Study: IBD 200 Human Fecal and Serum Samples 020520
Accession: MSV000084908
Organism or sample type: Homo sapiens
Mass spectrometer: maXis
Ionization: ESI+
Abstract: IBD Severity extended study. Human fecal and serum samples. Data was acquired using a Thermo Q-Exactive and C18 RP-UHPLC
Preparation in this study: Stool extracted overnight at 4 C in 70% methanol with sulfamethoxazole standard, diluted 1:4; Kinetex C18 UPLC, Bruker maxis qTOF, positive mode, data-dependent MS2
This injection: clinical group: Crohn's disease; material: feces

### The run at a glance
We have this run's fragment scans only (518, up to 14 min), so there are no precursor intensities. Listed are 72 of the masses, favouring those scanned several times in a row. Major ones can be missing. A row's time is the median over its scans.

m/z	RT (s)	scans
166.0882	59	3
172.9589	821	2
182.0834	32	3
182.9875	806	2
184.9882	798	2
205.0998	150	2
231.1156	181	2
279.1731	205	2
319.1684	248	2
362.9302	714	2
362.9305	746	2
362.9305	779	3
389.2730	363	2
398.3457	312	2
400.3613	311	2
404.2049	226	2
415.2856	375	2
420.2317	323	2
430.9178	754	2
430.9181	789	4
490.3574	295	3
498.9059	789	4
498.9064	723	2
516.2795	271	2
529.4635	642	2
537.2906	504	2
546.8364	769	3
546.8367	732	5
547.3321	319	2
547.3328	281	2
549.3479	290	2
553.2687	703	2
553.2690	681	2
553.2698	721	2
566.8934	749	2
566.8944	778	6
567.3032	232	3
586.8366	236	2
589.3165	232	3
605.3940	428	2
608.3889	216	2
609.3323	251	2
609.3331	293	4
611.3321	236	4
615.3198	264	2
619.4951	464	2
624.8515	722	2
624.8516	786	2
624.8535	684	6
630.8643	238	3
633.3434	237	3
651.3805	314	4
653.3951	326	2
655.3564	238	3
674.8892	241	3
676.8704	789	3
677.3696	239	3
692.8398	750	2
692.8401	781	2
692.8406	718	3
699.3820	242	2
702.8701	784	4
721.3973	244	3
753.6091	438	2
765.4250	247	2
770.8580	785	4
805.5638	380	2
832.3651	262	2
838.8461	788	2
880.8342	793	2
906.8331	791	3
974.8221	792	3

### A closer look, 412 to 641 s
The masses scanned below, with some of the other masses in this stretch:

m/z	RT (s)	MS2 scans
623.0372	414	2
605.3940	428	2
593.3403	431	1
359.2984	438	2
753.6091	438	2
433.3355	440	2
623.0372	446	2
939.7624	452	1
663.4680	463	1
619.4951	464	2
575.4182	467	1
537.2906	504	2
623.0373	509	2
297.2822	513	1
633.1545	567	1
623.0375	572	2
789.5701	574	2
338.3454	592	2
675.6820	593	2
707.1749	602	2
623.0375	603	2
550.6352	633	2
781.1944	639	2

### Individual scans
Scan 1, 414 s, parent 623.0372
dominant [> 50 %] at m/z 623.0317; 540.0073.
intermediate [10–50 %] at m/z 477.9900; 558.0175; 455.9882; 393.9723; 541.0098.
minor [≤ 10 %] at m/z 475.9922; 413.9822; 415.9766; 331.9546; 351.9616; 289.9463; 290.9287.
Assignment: Likely inorganic or metal-containing ion. This scan alone may not settle the call.

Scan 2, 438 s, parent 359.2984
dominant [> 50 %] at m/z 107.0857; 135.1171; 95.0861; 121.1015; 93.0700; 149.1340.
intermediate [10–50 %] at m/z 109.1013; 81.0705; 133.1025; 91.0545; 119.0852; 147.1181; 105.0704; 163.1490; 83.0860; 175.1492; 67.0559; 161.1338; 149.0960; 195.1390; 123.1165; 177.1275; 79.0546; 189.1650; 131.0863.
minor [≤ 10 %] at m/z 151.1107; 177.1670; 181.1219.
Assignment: [M+H-H2O]+ of C24H40O3; best candidate, uncertain: Lithocholic acid, CC(CCC(=O)O)C1CCC2C3CCC4CC(O)CCC4(C)C3CCC12C. Class: Steroids and steroid derivatives.
Structure candidates for C24H40O3 [M+H-H2O]+, most likely first: Lithocholic acid, CC(CCC(=O)O)C1CCC2C3CCC4CC(O)CCC4(C)C3CCC12C (0.60); CC(CCC(=O)O)C1CCC2C3CCC4CCCC(O)C4(C)C3CCC12C (0.04); 7alpha-Hydroxy-5beta-cholan-24-oic Acid, CC(CCC(=O)O)C1CCC2C3C(O)CC4CCCCC4(C)C3CCC12C (0.03); not listed (0.33)
Assigned peaks: m/z 67.0559 C5H7+; m/z 79.0546 C6H7+; m/z 81.0705 C6H9+; m/z 83.0860 C6H11+; m/z 91.0545 C7H7+; m/z 93.0700 C7H9+; m/z 95.0861 C7H11+; m/z 105.0704 C8H9+; m/z 107.0857 C8H11+; m/z 109.1013 C8H13+; m/z 119.0852 C9H11+; m/z 121.1015 C9H13+; m/z 123.1165 C9H15+; m/z 131.0863 C10H11+; m/z 133.1025 C10H13+; m/z 135.1171 C10H15+; m/z 147.1181 C11H15+; m/z 149.0960 C10H13O+; m/z 149.1340 C11H17+; m/z 151.1107 C10H15O+; m/z 161.1338 C12H17+; m/z 163.1490 C12H19+; m/z 175.1492 C13H19+; m/z 177.1275 C12H17O+; m/z 181.1219 C11H17O2+; m/z 189.1650 C14H21+; m/z 195.1390 C12H19O2+

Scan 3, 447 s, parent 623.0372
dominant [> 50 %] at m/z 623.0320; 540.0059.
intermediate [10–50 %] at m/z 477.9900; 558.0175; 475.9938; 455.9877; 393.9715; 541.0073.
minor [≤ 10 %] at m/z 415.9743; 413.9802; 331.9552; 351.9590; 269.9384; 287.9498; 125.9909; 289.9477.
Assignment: Likely inorganic or metal-containing ion. This scan alone may not settle the call.

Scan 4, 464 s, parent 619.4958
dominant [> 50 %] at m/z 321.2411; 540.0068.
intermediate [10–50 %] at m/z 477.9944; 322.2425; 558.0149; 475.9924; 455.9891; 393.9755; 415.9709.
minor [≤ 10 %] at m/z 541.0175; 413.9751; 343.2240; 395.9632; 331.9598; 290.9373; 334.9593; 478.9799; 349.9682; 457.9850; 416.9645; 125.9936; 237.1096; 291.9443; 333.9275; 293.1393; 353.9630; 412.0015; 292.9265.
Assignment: Composition C36H68NaO6+; not identified further. Much of the strong signal is not assigned to this ion.

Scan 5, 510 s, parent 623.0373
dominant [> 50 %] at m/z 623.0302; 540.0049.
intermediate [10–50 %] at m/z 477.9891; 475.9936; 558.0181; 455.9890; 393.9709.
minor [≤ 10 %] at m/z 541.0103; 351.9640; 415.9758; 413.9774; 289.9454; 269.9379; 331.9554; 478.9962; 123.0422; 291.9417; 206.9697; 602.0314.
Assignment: Likely inorganic or metal-containing ion. This scan alone may not settle the call.

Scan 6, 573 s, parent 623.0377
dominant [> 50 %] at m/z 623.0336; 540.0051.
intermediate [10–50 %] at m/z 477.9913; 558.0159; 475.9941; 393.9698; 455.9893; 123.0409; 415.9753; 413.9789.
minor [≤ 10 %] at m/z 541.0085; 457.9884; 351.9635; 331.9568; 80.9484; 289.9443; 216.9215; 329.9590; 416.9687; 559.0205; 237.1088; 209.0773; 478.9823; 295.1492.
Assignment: Likely inorganic or metal-containing ion. This scan alone may not settle the call.

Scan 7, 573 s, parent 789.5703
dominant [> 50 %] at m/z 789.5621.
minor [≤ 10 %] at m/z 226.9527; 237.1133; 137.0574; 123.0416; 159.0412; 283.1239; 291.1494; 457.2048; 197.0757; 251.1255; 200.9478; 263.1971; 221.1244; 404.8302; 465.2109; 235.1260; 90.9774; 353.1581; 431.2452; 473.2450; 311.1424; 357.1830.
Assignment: Ion formula probably C48H78NaO7+. Another ion of the same compound would help confirm this.
Assigned peaks: m/z 90.9774 C3NaO2+; m/z 123.0416 C5H8NaO2+; m/z 137.0574 C6H10NaO2+; m/z 159.0412 C8H8NaO2+; m/z 237.1133 C13H17O4+; m/z 263.1971 C15H28NaO2+; m/z 473.2450 C25H38NaO7+; m/z 789.5621 precursor

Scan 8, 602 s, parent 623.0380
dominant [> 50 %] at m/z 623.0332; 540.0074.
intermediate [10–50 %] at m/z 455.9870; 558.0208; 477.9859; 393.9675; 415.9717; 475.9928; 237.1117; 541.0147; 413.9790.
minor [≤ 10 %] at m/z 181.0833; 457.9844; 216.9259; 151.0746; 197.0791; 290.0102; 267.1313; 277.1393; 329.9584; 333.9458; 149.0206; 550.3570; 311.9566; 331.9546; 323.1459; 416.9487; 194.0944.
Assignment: Likely inorganic or metal-containing ion. This scan alone may not settle the call.

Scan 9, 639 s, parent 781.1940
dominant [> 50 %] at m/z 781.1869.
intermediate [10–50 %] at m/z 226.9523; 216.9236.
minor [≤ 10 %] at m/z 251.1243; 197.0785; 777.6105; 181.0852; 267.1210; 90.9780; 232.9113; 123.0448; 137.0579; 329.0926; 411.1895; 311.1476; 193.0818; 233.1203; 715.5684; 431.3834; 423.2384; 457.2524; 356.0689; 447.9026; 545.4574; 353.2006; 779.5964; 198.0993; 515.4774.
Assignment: Likely siloxane background ion. This scan alone may not settle the call.

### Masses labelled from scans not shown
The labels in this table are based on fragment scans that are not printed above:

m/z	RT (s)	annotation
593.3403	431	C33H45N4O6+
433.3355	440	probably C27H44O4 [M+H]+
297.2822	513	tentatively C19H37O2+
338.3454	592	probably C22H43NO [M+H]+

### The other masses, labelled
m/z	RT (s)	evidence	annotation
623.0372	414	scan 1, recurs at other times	probably an inorganic or metal-containing ion (perhaps background, or a peak's tail)
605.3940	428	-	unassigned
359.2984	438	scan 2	tentatively Lithocholic acid, C24H40O3 [M+H-H2O]+
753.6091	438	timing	probably [2M+H]+ of the molecule that gives 359.2984 (tentatively Lithocholic acid)
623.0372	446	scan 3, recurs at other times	probably an inorganic or metal-containing ion (perhaps background, or a peak's tail)
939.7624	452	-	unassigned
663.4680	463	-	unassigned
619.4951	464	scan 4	probably C36H68NaO6+ (the spectrum may be mixed)
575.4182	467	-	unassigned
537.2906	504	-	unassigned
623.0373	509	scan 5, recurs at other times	probably an inorganic or metal-containing ion (perhaps background, or a peak's tail)
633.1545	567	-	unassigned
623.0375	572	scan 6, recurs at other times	probably an inorganic or metal-containing ion (perhaps background, or a peak's tail)
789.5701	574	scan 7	tentatively C48H78NaO7+
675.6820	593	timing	probably [2M+H]+ of the molecule that gives 338.3454 (C22H43NO)
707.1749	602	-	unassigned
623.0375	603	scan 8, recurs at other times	probably an inorganic or metal-containing ion (perhaps background, or a peak's tail)
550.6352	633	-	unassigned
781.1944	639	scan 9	probably a siloxane background ion

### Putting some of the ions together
- At 438 s, 2 masses probably come from one molecule, tentatively Lithocholic acid (C24H40O3): 359.2984 [M+H-H2O]+ and 753.6091 [2M+H]+.
- At 592 s, 2 masses probably come from one molecule, C22H43NO: 338.3454 [M+H]+ and 675.6820 [2M+H]+.